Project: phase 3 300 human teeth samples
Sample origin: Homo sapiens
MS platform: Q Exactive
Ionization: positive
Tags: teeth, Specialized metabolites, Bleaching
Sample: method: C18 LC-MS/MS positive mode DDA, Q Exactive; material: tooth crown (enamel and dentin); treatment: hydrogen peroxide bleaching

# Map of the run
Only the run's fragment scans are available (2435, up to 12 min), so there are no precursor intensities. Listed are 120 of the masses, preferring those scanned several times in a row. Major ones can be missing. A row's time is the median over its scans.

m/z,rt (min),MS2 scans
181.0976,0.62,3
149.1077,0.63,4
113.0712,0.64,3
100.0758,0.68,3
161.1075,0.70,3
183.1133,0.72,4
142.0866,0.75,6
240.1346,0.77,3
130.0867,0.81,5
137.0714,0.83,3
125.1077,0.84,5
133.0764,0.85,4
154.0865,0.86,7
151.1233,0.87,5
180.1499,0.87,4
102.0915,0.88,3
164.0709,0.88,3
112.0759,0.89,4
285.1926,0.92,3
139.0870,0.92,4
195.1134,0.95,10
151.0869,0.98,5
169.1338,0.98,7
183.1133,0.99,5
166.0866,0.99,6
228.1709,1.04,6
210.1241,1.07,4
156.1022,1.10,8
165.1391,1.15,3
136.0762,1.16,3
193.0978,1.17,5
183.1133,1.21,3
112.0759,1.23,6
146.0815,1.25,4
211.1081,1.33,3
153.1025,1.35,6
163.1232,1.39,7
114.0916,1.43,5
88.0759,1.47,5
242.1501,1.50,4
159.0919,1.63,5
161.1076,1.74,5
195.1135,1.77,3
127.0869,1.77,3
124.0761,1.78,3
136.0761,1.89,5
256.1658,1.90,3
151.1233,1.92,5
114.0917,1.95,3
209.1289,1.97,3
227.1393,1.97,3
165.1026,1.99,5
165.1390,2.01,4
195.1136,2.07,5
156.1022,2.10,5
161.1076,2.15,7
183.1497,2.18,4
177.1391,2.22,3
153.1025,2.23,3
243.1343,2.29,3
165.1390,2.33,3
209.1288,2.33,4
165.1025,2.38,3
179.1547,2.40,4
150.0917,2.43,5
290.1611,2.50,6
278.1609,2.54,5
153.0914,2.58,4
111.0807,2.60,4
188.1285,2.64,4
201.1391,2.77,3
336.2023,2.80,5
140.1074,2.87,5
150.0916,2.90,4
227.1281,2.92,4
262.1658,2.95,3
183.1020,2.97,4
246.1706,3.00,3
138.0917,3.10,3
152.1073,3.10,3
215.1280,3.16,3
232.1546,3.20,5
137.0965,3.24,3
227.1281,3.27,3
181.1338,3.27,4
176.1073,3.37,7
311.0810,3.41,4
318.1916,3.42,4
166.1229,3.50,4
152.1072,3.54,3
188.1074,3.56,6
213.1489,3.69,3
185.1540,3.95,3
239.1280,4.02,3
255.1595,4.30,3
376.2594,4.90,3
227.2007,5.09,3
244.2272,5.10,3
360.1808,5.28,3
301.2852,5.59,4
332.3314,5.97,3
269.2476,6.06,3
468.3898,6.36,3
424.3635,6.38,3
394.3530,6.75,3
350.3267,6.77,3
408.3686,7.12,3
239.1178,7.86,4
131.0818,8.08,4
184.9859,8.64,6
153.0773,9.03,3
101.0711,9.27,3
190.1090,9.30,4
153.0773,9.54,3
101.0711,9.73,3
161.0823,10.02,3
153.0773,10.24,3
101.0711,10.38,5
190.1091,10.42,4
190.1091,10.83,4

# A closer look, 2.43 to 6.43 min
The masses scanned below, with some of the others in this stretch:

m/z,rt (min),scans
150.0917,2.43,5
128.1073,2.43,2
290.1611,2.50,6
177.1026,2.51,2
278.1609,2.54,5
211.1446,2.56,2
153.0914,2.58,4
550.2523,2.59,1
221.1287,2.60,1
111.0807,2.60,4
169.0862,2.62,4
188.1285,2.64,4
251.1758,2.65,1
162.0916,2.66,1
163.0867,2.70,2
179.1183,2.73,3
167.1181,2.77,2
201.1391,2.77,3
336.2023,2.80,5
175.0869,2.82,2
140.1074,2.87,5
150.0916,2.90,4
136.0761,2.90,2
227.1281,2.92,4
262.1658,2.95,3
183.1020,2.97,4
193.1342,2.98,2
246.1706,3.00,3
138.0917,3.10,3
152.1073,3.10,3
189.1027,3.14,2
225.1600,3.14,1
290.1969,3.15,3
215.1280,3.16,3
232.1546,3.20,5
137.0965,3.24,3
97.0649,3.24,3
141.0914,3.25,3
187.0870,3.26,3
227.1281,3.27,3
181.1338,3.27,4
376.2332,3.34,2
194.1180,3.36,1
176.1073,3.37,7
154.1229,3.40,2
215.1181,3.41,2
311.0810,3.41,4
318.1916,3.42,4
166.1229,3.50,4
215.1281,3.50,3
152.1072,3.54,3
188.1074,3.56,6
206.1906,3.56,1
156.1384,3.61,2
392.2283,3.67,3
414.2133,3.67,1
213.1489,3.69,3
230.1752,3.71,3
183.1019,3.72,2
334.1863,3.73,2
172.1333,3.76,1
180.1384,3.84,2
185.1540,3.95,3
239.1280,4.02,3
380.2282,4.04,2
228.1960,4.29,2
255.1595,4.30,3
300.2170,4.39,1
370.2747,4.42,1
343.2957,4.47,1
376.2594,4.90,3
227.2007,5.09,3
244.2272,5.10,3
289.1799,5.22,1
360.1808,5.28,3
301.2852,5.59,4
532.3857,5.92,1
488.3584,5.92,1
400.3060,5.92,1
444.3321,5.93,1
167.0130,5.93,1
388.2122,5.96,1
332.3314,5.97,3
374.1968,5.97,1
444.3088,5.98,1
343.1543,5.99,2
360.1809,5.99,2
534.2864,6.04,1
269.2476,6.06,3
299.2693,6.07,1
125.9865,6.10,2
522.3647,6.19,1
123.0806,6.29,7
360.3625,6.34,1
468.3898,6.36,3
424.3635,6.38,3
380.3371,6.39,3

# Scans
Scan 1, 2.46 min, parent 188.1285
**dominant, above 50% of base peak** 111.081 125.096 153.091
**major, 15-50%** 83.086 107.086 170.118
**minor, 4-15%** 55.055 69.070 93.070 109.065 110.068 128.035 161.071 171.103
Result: Composition C9H18NO3+; not identified further. (p = 1.00). Class: Lactones.
Fragment ions: 55.055 = C4H7+ | 69.070 = C5H9+ | 83.086 = C6H11+ | 93.070 = C7H9+ | 107.086 = C8H11+ | 109.065 = C7H9O+ | 111.081 = C7H11O+ loss of C2H7NO2 | 125.096 = C8H13O+ loss of CH5NO2 | 153.091 = C9H13O2+ loss of H2O + NH3 | 170.118 = C9H16NO2+ loss of H2O | 171.103 = C9H15O3+ loss of NH3

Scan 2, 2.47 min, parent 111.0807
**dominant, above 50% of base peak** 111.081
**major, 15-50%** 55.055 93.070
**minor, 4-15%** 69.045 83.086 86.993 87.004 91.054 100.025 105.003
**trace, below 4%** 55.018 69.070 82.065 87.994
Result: Composition C7H11O+; not identified further. (p = 1.00).
Fragment ions: 55.018 = C3H3O+ loss of C4H8 | 55.055 = C4H7+ loss of C3H4O | 69.070 = C5H9+ loss of C2H2O | 83.086 = C6H11+ loss of CO | 93.070 = C7H9+ loss of H2O | 111.081 = C7H11O+ (precursor)

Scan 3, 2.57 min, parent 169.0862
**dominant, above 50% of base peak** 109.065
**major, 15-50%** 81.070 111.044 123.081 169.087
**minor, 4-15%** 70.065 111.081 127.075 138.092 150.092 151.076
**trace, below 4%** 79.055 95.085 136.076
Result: Composition C9H13O3+; not identified further. (p = 1.00).
Fragment ions: 81.070 = C6H9+ loss of C3H4O3 | 109.065 = C7H9O+ loss of C2H4O2 | 111.044 = C6H7O2+ loss of C3H6O | 111.081 = C7H11O+ loss of C2H2O2 | 123.081 = C8H11O+ loss of CH2O2 | 127.075 = C7H11O2+ loss of C2H2O | 151.076 = C9H11O2+ loss of H2O | 169.087 = C9H13O3+ (precursor)

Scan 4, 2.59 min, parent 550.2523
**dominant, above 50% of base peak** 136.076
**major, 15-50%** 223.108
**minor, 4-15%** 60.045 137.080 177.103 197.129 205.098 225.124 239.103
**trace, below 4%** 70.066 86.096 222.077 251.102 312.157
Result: C25H36N5O9+; most likely C25H35N5O9 as [M+H]+. No structure assigned. (p = 0.97). Class: Polypeptides.
Fragment ions: 60.045 = C2H6NO+ | 136.076 = C8H10NO+ | 177.103 = C10H13N2O+ | 197.129 = C10H17N2O2+ | 205.098 = C11H13N2O2+ | 223.108 = C11H15N2O3+ | 225.124 = C11H17N2O3+ | 239.103 = C11H15N2O4+
Candidates for C25H35N5O9 [M+H]+, with the chance of each: CC(C)CC(NC(=O)C1CCC(=O)N1)C(=O)NC(CO)C(=O)NC(Cc1ccc(O)cc1)C(=O)NCC(=O)O (in silico): 0.12 | CCC(C)C(NC(=O)C1CCC(=O)N1)C(=O)NC(CO)C(=O)NC(Cc1ccc(O)cc1)C(=O)NCC(=O)O (in silico): 0.04 | other: 0.84

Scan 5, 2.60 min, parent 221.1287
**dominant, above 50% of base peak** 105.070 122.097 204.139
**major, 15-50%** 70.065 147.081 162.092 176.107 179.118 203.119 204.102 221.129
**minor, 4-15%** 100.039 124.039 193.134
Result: C12H17N2O2+; most likely C12H16N2O2 as [M+H]+. No structure assigned. (p = 0.98).
Fragment ions: 70.065 = C4H8N+ | 100.039 = C4H6NO2+ | 105.070 = C8H9+ | 122.097 = C8H12N+ loss of C4H5NO2 | 124.039 = C6H6NO2+ loss of C6H11N | 147.081 = C10H11O+ loss of C2H6N2O | 162.092 = C10H12NO+ loss of C2H5NO | 176.107 = C11H14NO+ loss of CH3NO | 179.118 = C10H15N2O+ loss of C2H2O | 193.134 = C11H17N2O+ loss of CO | 203.119 = C12H15N2O+ loss of H2O | 204.102 = C12H14NO2+ loss of NH3 | 221.129 = C12H17N2O2+ (precursor)

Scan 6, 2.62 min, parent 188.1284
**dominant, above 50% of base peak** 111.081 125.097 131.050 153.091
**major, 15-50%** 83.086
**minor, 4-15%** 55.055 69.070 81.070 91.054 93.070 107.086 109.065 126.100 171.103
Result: C9H18NO3+; most likely C9H14O3 as [M+NH4]+. No structure assigned. (p = 0.92). Class: Lactones.
Fragment ions: 55.055 = C4H7+ | 69.070 = C5H9+ | 81.070 = C6H9+ | 83.086 = C6H11+ | 91.054 = C7H7+ | 93.070 = C7H9+ | 107.086 = C8H11+ | 109.065 = C7H9O+ | 111.081 = C7H11O+ loss of C2H7NO2 | 125.097 = C8H13O+ loss of CH5NO2 | 153.091 = C9H13O2+ loss of H2O + NH3 | 171.103 = C9H15O3+ loss of NH3
Candidates for C9H14O3 [M+NH4]+, with the chance of each: 5-acetyl-4,4,5-trimethyloxolan-2-one, CC(=O)C1(C)OC(=O)CC1(C)C: 0.06 | 7-acetyl-7-methyloxepan-2-one, CC(=O)C1(C)CCCCC(=O)O1: 0.04 | other: 0.90

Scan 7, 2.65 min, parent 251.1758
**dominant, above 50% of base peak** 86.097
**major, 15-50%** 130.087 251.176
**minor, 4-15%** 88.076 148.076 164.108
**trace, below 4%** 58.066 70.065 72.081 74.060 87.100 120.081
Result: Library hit: Lidocaine-N-Oxide; C14H22N2O2; [M+H]+; CC[N+]([O-])(CC)CC(=O)Nc1c(C)cccc1C. (Carboxylic acids and derivatives).
Fragment ions: 58.066 = C3H8N+ | 72.081 = C4H10N+ | 74.060 = C3H8NO+ | 86.097 = C5H12N+ | 88.076 = C4H10NO+ (piece *[N+]([O-])(CC)CC) | 120.081 = C8H10N+ (piece *Nc1c(C)cccc1C) | 130.087 = C6H12NO2+ (piece *C(=O)C[N+]([O-])(CC)CC) | 148.076 = C9H10NO+ (piece *C(=O)Nc1c(C)cccc1C) | 164.108 = C10H14NO+ (piece *CC(=O)Nc1c(C)cccc1C) | 251.176 = C14H23N2O2+ (precursor)

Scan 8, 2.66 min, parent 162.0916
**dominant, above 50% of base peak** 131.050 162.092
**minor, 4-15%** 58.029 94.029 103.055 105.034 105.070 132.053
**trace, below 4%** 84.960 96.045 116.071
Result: Composition C10H12NO+; not identified further. (p = 1.00).
Fragment ions: 58.029 = C2H4NO+ | 94.029 = C5H4NO+ loss of C5H8 | 103.055 = C8H7+ loss of C2H5NO | 105.034 = C7H5O+ loss of C3H7N | 105.070 = C8H9+ loss of C2H3NO | 131.050 = C9H7O+ loss of CH5N | 162.092 = C10H12NO+ (precursor)

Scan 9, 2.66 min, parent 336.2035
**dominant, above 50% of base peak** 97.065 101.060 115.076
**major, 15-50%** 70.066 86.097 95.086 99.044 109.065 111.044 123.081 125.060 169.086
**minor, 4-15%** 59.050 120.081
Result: Composition C15H30NO7+; not identified further. (p = 0.91).
Fragment ions: 59.050 = C3H7O+ | 95.086 = C7H11+ | 97.065 = C6H9O+ | 99.044 = C5H7O2+ | 101.060 = C5H9O2+ | 109.065 = C7H9O+ | 111.044 = C6H7O2+ | 115.076 = C6H11O2+ | 123.081 = C8H11O+ | 125.060 = C7H9O2+ | 169.086 = C9H13O3+

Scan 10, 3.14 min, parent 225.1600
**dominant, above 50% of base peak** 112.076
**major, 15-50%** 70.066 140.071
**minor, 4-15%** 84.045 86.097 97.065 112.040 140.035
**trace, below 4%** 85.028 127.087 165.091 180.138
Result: C12H21N2O2+; most likely C12H20N2O2 as [M+H]+. No structure assigned. (p = 0.90). Class: Carboxylic acids and derivatives.
Fragment ions: 70.066 = C4H8N+ | 84.045 = C4H6NO+ | 86.097 = C5H12N+ | 97.065 = C6H9O+ | 112.040 = C5H6NO2+ | 112.076 = C6H10NO+ | 140.071 = C7H10NO2+ loss of C5H11N

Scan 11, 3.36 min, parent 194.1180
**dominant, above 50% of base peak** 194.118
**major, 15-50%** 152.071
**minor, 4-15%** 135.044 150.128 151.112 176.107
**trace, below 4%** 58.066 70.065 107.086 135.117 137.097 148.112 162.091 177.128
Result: Composition C11H16NO2+; not identified further. (p = 0.99).
Fragment ions: 58.066 = C3H8N+ | 70.065 = C4H8N+ | 107.086 = C8H11+ loss of C3H5NO2 | 135.044 = C8H7O2+ loss of C3H9N | 135.117 = C10H15+ loss of CHNO2 | 137.097 = C9H13O+ loss of C2H3NO | 148.112 = C10H14N+ loss of CH2O2 | 150.128 = C10H16N+ loss of CO2 | 151.112 = C10H15O+ loss of HNCO | 152.071 = C8H10NO2+ loss of C3H6 | 162.091 = C10H12NO+ loss of CH4O | 176.107 = C11H14NO+ loss of H2O | 194.118 = C11H16NO2+ (precursor)

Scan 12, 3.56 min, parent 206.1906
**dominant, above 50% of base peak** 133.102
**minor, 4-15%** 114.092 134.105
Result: Composition C14H24N+; not identified further. (p = 1.00).
Fragment ions: 133.102 = C10H13+ loss of C4H11N

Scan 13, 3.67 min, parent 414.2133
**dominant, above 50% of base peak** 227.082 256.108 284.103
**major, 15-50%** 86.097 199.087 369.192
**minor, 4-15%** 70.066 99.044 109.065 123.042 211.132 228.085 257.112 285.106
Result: Composition C21H28N5O4+; not identified further. (p = 0.99). Class: Carboxylic acids and derivatives.
Fragment ions: 70.066 = C4H8N+ | 86.097 = C5H12N+ | 99.044 = C5H7O2+ | 109.065 = C7H9O+ | 199.087 = C12H11N2O+ | 227.082 = C13H11N2O2+ | 256.108 = C14H14N3O2+ | 284.103 = C15H14N3O3+ | 369.192 = C20H25N4O3+ loss of CH3NO

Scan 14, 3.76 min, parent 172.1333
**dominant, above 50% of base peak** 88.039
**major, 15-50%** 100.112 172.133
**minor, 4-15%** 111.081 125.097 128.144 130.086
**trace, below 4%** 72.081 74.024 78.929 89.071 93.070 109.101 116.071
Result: C9H18NO2+; most likely C9H17NO2 as [M+H]+. No structure assigned. (p = 0.78).
Fragment ions: 88.039 = C3H6NO2+ loss of C6H12 | 100.112 = C6H14N+ loss of C3H4O2 | 111.081 = C7H11O+ loss of C2H7NO | 125.097 = C8H13O+ loss of CH5NO | 128.144 = C8H18N+ loss of CO2 | 130.086 = C6H12NO2+ loss of C3H6 | 172.133 = C9H18NO2+ (precursor)

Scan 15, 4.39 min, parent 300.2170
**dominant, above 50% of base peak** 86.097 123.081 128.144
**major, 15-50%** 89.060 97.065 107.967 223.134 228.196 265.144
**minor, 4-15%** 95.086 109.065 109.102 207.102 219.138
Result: Composition C16H30NO4+; not identified further. (p = 0.91).
Fragment ions: 86.097 = C5H12N+ | 95.086 = C7H11+ | 97.065 = C6H9O+ | 109.065 = C7H9O+ | 109.102 = C8H13+ | 123.081 = C8H11O+ | 128.144 = C8H18N+ | 219.138 = C14H19O2+ | 223.134 = C13H19O3+ | 228.196 = C13H26NO2+ loss of C3H4O2

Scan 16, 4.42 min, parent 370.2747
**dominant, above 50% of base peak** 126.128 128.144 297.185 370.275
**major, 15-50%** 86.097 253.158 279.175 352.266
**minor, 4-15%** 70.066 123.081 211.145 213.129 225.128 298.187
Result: Tentative composition C24H36NO2+. (p = 0.76).
Fragment ions: 70.066 = C4H8N+ | 86.097 = C5H12N+ | 123.081 = C8H11O+ | 126.128 = C8H16N+ | 128.144 = C8H18N+ | 213.129 = C15H17O+ | 225.128 = C16H17O+ | 253.158 = C18H21O+ | 297.185 = C20H25O2+ loss of C4H11N | 352.266 = C24H34NO+ loss of H2O | 370.275 = C24H36NO2+ (precursor)

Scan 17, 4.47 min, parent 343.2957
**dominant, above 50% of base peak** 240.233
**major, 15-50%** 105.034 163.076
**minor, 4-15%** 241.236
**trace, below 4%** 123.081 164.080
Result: Composition C19H39N2O3+; not identified further. (p = 1.00). Class: Carboxylic acids and derivatives.
Fragment ions: 105.034 = C7H5O+ | 163.076 = C10H11O2+ | 240.233 = C15H30NO+

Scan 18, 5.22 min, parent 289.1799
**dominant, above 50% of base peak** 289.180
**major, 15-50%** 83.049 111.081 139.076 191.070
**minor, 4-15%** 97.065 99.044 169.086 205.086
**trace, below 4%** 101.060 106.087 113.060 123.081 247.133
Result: Composition C18H25O3+; not identified further. (p = 0.99).
Fragment ions: 83.049 = C5H7O+ | 97.065 = C6H9O+ | 99.044 = C5H7O2+ | 101.060 = C5H9O2+ | 111.081 = C7H11O+ | 113.060 = C6H9O2+ | 123.081 = C8H11O+ | 139.076 = C8H11O2+ | 169.086 = C9H13O3+ | 191.070 = C11H11O3+ loss of C7H14 | 205.086 = C12H13O3+ loss of C6H12 | 247.133 = C15H19O3+ loss of C3H6 | 289.180 = C18H25O3+ (precursor)

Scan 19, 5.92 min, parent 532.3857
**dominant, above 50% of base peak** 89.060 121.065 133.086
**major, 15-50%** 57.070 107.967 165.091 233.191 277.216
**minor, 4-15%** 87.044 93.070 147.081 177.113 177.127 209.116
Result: Likely CC(C)(C)CC(C)(C)c1ccc(OCCOCCOCCOCCOCCOCCOCCO)cc1 (C28H50O8, [M+NH4]+). (p = 0.78). Class: Benzene and substituted derivatives.
Fragment ions: 57.070 = C4H9+ (piece *C(C)(C)C) | 87.044 = C4H7O2+ | 93.070 = C7H9+ | 121.065 = C8H9O+ | 147.081 = C10H11O+ | 165.091 = C10H13O2+ | 177.127 = C12H17O+ | 233.191 = C16H25O+ (piece *CCOc1ccc(C(C)(C)CC(C)(C)C)cc1) | 277.216 = C18H29O2+ (piece *CCOCCOc1ccc(C(C)(C)CC(C)(C)C)cc1)
Candidates for C28H50O8 [M+NH4]+, with the chance of each: CC(C)(C)CC(C)(C)c1ccc(OCCOCCOCCOCCOCCOCCOCCO)cc1: 0.78 | other: 0.22

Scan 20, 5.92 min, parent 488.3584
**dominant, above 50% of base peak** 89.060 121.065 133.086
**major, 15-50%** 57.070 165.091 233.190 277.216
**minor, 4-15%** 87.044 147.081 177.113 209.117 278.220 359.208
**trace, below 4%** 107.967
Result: Likely CC(C)(C)CC(C)(C)c1ccc(OCCOCCOCCOCCOCCOCCO)cc1 (C26H46O7, [M+NH4]+). (p = 0.77).
Fragment ions: 57.070 = C4H9+ (piece *C(C)(C)C) | 87.044 = C4H7O2+ | 121.065 = C8H9O+ | 147.081 = C10H11O+ | 165.091 = C10H13O2+ | 209.117 = C12H17O3+ | 233.190 = C16H25O+ (piece *CCOc1ccc(C(C)(C)CC(C)(C)C)cc1) | 359.208 = C18H31O7+ (piece *c1ccc(OCCOCCOCCOCCOCCOCCO)cc1)
Candidates for C26H46O7 [M+NH4]+, with the chance of each: CC(C)(C)CC(C)(C)c1ccc(OCCOCCOCCOCCOCCOCCO)cc1: 0.77 | other: 0.23

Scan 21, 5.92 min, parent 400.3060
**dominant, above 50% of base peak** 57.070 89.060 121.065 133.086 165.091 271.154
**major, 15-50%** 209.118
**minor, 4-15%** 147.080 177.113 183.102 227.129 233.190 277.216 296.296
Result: Likely Triton X-45(n=4), CC(C)(C)CC(C)(C)c1ccc(OCCOCCOCCOCCO)cc1 (C22H38O5, [M+NH4]+). (p = 0.79). Class: Benzene and substituted derivatives.
Fragment ions: 57.070 = C4H9+ (piece *C(C)(C)C) | 121.065 = C8H9O+ | 147.080 = C10H11O+ | 165.091 = C10H13O2+ | 183.102 = C10H15O3+ | 209.118 = C12H17O3+ | 227.129 = C12H19O4+ | 271.154 = C14H23O5+ (piece *c1ccc(OCCOCCOCCOCCO)cc1) | 296.296 = C19H38NO+
Candidates for C22H38O5 [M+NH4]+, with the chance of each: Triton X-45(n=4), CC(C)(C)CC(C)(C)c1ccc(OCCOCCOCCOCCO)cc1: 0.79 | other: 0.21

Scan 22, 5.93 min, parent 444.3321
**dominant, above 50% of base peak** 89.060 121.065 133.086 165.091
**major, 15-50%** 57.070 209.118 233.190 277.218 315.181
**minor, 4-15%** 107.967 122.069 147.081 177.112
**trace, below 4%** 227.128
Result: Likely CC(C)(C)CC(C)(C)c1ccc(OCCOCCOCCOCCOCCO)cc1 (C24H42O6, [M+NH4]+). (p = 0.75). Class: Benzene and substituted derivatives.
Fragment ions: 57.070 = C4H9+ (piece *C(C)(C)C) | 121.065 = C8H9O+ | 147.081 = C10H11O+ | 165.091 = C10H13O2+ | 209.118 = C12H17O3+ | 233.190 = C16H25O+ (piece *CCOc1ccc(C(C)(C)CC(C)(C)C)cc1) | 315.181 = C16H27O6+ (piece *c1ccc(OCCOCCOCCOCCOCCO)cc1)
Candidates for C24H42O6 [M+NH4]+, with the chance of each: CC(C)(C)CC(C)(C)c1ccc(OCCOCCOCCOCCOCCO)cc1: 0.75 | other: 0.25

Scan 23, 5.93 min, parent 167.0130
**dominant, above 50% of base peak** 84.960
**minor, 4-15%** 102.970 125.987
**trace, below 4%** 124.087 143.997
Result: Likely inorganic or metal-containing ion. (p = 0.80)

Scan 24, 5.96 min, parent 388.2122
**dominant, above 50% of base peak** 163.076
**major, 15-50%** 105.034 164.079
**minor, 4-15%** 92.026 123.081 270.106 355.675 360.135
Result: Tentative composition C22H30NO5+. (p = 0.90).
Fragment ions: 105.034 = C7H5O+ | 123.081 = C8H11O+ | 163.076 = C10H11O2+

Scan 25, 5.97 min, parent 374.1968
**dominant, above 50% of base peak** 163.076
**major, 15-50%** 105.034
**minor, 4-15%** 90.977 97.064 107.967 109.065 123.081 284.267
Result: C21H28NO5+; most likely C21H24O5 as [M+NH4]+. No structure assigned. (p = 0.86). Class: Benzene and substituted derivatives.
Fragment ions: 97.064 = C6H9O+ | 105.034 = C7H5O+ | 109.065 = C7H9O+ | 123.081 = C8H11O+ | 163.076 = C10H11O2+
Candidates for C21H24O5 [M+NH4]+, with the chance of each: CC(COC(C)C(C)OC(=O)c1ccccc1)OC(=O)c1ccccc1 (in silico): 0.16 | other: 0.84

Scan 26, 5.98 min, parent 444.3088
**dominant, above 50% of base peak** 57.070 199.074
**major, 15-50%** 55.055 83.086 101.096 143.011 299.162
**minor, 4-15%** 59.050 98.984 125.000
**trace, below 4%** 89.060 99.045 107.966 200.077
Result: C20H47NO7P+; most likely C20H43O7P as [M+NH4]+. No structure assigned. (p = 0.86).
Fragment ions: 55.055 = C4H7+ | 57.070 = C4H9+ | 59.050 = C3H7O+ | 83.086 = C6H11+ | 98.984 = H4O4P+ | 101.096 = C6H13O+ | 125.000 = C2H6O4P+ | 143.011 = C2H8O5P+ | 199.074 = C6H16O5P+ | 299.162 = C12H28O6P+

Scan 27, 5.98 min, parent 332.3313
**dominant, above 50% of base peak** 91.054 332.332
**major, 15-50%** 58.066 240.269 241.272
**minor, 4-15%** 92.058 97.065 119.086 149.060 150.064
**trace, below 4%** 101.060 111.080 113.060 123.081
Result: Composition C23H42N+; not identified further. (p = 0.98). Class: Benzene and substituted derivatives. This scan alone may not settle the call.
Fragment ions: 58.066 = C3H8N+ | 91.054 = C7H7+ | 119.086 = C9H11+ | 240.269 = C16H34N+ loss of C7H8 | 332.332 = C23H42N+ (precursor)

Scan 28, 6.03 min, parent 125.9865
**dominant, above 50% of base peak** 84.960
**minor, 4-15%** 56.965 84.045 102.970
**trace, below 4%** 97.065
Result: Probably not a sample metabolite as such: calcium adduct ion, CaC3H4NO2+. (p = 0.65)

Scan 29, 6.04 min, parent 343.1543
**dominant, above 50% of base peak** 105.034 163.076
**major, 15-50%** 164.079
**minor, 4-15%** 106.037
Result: Tentatively Di(propylene glycol) dibenzoate, CC(COCC(C)OC(=O)c1ccccc1)OC(=O)c1ccccc1 (C20H22O5, [M+H]+). (p = 0.61). Class: Benzene and substituted derivatives.
Fragment ions: 105.034 = C7H5O+ | 163.076 = C10H11O2+
Candidates for C20H22O5 [M+H]+, with the chance of each: Di(propylene glycol) dibenzoate, CC(COCC(C)OC(=O)c1ccccc1)OC(=O)c1ccccc1: 0.61 | 2-(2-benzoyloxypropoxy)propyl benzoate, CC(COC(=O)c1ccccc1)OCC(C)OC(=O)c1ccccc1: 0.11 | 3-(3-benzoyloxypropoxy)propyl benzoate, O=C(OCCCOCCCOC(=O)c1ccccc1)c1ccccc1: 0.10 | 2-(1-benzoyloxypropan-2-yloxy)propyl benzoate, CC(COC(=O)c1ccccc1)OC(C)COC(=O)c1ccccc1: 0.09 | other: 0.09

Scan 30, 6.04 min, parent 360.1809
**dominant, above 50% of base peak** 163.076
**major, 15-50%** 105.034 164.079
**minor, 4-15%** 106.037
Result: Elutes with scan 29, and together they fit one molecule, C20H22O5, as [M+H]+ there and [M+NH4]+ here. Tentatively Di(propylene glycol) dibenzoate, CC(COCC(C)OC(=O)c1ccccc1)OC(=O)c1ccccc1 (C20H22O5, [M+NH4]+). (p = 0.63).
Fragment ions: 105.034 = C7H5O+ | 163.076 = C10H11O2+
Candidates for C20H22O5 [M+NH4]+, with the chance of each: Di(propylene glycol) dibenzoate, CC(COCC(C)OC(=O)c1ccccc1)OC(=O)c1ccccc1: 0.63 | 2-(2-benzoyloxypropoxy)propyl benzoate, CC(COC(=O)c1ccccc1)OCC(C)OC(=O)c1ccccc1: 0.14 | 2-(1-benzoyloxypropan-2-yloxy)propyl benzoate, CC(COC(=O)c1ccccc1)OC(C)COC(=O)c1ccccc1: 0.06 | 3-(3-benzoyloxypropoxy)propyl benzoate, O=C(OCCCOCCCOC(=O)c1ccccc1)c1ccccc1: 0.04 | other: 0.13

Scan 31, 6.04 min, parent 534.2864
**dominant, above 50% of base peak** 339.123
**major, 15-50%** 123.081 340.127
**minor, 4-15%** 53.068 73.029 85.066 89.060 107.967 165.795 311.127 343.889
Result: Fragments with one fitting formula: 123.081 C8H11O+, 89.060 C4H9O2+, 85.066 C5H9O+, 73.029 C3H5O2+. No formula scored well. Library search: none.

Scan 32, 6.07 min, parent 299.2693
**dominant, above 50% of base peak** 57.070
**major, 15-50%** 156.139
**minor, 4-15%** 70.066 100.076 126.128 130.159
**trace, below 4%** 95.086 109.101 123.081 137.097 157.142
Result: C17H35N2O2+; most likely C17H34N2O2 as [M+H]+. No structure assigned. (p = 0.86).
Fragment ions: 57.070 = C4H9+ | 70.066 = C4H8N+ | 100.076 = C5H10NO+ | 126.128 = C8H16N+ | 130.159 = C8H20N+ | 156.139 = C9H18NO+

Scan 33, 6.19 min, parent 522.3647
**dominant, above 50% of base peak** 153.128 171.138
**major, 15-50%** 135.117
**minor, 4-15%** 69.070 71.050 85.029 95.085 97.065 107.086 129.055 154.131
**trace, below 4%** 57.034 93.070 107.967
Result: [M+NH4]+ of C26H48O9; probably Rha-C10-C10, CCCCCCCC(CC(=O)O)OC(=O)CC(CCCCCCC)OC1OC(C)C(O)C(O)C1O or a near isomer. (p = 0.74).
Fragment ions: 69.070 = C5H9+ | 71.050 = C4H7O+ | 85.029 = C4H5O2+ | 95.085 = C7H11+ | 97.065 = C6H9O+ | 107.086 = C8H11+ | 129.055 = C6H9O3+ | 135.117 = C10H15+ | 153.128 = C10H17O+ | 171.138 = C10H19O2+

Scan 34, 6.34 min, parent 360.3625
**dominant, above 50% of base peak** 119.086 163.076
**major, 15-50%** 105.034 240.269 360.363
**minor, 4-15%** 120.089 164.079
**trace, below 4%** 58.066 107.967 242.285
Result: C25H46N+; most likely C25H46N as [M]+. No structure assigned. (p = 0.97).
Fragment ions: 119.086 = C9H11+ | 240.269 = C16H34N+ | 360.363 = C25H46N+ (precursor)
Candidates for C25H46N [M]+, with the chance of each: (4-ethylphenyl)methyl-dimethyl-tetradecylazanium, CCCCCCCCCCCCCC[N+](C)(C)Cc1ccc(CC)cc1: 0.47 | other: 0.53

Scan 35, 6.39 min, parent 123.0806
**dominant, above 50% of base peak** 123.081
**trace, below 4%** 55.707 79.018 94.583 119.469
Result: Composition C8H11O+; not identified further. This scan alone may not settle the call.

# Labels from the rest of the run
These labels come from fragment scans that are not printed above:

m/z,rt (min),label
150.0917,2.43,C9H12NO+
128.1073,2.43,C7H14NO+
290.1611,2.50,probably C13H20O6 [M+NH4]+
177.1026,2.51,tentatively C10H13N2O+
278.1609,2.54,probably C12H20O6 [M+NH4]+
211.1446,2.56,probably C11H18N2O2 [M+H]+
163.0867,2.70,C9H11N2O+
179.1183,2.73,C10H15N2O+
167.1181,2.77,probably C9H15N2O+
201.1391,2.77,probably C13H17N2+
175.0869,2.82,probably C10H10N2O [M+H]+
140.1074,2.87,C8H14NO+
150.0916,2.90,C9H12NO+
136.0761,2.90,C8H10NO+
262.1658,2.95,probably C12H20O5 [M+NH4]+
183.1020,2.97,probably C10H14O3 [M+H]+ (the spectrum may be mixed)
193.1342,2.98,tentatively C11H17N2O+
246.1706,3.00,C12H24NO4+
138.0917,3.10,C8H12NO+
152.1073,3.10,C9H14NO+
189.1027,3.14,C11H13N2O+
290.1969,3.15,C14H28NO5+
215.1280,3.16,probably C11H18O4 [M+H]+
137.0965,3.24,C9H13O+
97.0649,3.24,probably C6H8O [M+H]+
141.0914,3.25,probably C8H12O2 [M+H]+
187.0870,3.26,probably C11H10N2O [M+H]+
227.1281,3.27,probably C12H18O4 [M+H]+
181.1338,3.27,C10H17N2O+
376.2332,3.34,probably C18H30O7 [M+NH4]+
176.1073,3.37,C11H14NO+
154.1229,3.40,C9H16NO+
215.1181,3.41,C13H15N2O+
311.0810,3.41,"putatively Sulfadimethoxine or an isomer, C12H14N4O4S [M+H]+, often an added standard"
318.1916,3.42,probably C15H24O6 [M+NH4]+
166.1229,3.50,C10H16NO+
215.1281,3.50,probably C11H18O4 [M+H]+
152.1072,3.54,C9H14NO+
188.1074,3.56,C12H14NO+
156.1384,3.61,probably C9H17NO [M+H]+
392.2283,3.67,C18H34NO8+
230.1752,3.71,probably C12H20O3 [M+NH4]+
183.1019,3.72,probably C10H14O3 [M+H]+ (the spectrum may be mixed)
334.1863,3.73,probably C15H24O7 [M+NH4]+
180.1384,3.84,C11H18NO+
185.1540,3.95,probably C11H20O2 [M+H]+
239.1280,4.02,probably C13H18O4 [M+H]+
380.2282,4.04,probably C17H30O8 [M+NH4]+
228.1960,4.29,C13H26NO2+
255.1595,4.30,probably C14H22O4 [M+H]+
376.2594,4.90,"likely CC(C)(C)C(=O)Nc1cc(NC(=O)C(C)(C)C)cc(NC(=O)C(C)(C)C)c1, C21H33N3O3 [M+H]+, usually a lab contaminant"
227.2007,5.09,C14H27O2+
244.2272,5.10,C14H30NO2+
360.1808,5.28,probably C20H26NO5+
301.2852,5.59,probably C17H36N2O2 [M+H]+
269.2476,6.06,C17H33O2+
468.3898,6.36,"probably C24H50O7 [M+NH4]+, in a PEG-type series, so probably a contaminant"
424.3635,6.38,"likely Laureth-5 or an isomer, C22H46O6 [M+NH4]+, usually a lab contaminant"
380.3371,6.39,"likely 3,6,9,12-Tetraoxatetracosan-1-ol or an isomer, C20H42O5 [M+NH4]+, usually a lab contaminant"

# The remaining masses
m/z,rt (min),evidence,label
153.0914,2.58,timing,probably [M+H-H2O]+ of the molecule that gives 188.1285 (C9H14O3)
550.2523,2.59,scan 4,probably C25H35N5O9 [M+H]+
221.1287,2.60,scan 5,probably C12H16N2O2 [M+H]+
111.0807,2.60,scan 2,C7H11O+
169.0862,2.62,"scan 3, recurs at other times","C9H13O3+ (perhaps background, or a peak's tail)"
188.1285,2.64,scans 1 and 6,probably C9H14O3 [M+NH4]+
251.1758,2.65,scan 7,"putatively Lidocaine-N-Oxide, C14H22N2O2 [M+H]+"
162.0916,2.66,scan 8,C10H12NO+
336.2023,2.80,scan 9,C15H30NO7+
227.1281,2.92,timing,probably [M+H-H2O]+ of the molecule that gives 262.1658 (C12H20O5)
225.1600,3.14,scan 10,probably C12H20N2O2 [M+H]+
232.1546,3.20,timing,probably [M+NH4]+ of the molecule that gives 215.1280 (C11H18O4)
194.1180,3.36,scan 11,C11H16NO2+
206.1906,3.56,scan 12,C14H24N+
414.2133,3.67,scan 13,C21H28N5O4+
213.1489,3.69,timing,probably [M+H]+ of the molecule that gives 230.1752 (C12H20O3)
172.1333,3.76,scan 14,probably C9H17NO2 [M+H]+
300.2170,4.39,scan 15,C16H30NO4+
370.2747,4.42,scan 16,tentatively C24H36NO2+
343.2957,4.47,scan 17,C19H39N2O3+
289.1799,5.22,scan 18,C18H25O3+
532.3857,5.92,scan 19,"likely CC(C)(C)CC(C)(C)c1ccc(OCCOCCOCCOCCOCCOCCOCCO)cc1, C28H50O8 [M+NH4]+, usually a lab contaminant"
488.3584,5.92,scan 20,"likely CC(C)(C)CC(C)(C)c1ccc(OCCOCCOCCOCCOCCOCCO)cc1, C26H46O7 [M+NH4]+, usually a lab contaminant"
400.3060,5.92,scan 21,"likely Triton X-45(n=4), C22H38O5 [M+NH4]+, usually a lab contaminant"
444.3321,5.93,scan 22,"likely CC(C)(C)CC(C)(C)c1ccc(OCCOCCOCCOCCOCCO)cc1, C24H42O6 [M+NH4]+, usually a lab contaminant"
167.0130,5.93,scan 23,probably an inorganic or metal-containing ion
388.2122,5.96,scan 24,tentatively C22H30NO5+
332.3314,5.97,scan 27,probably C23H42N+
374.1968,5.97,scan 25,probably C21H24O5 [M+NH4]+
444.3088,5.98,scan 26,probably C20H43O7P [M+NH4]+
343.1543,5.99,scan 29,"tentatively Di(propylene glycol) dibenzoate, C20H22O5 [M+H]+, usually a lab contaminant"
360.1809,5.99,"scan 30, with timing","probably [M+NH4]+ of the molecule that gives 343.1543 (tentatively Di(propylene glycol) dibenzoate), usually a lab contaminant"
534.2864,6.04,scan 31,unknown
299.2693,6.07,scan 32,probably C17H34N2O2 [M+H]+
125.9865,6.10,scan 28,probably a calcium adduct ion
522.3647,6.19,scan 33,"likely Rha-C10-C10 or an isomer, C26H48O9 [M+NH4]+"
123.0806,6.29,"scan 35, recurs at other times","probably C8H11O+ (perhaps background, or a peak's tail)"
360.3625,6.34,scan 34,probably C25H46N [M]+

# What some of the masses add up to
- At 2.64 min, 2 masses probably come from one molecule, C9H14O3: 188.1285 [M+NH4]+ and 153.0914 [M+H-H2O]+.
- At 2.95 min, 2 masses probably come from one molecule, C12H20O5: 262.1658 [M+NH4]+ and 227.1281 [M+H-H2O]+.
- At 3.16 min, 2 masses probably come from one molecule, C11H18O4: 215.1280 [M+H]+ and 232.1546 [M+NH4]+.
- At 3.71 min, 2 masses probably come from one molecule, C12H20O3: 230.1752 [M+NH4]+ and 213.1489 [M+H]+.
- At 5.99 min, 2 masses probably come from one molecule, tentatively Di(propylene glycol) dibenzoate (C20H22O5), usually a lab contaminant: 343.1543 [M+H]+ and 360.1809 [M+NH4]+.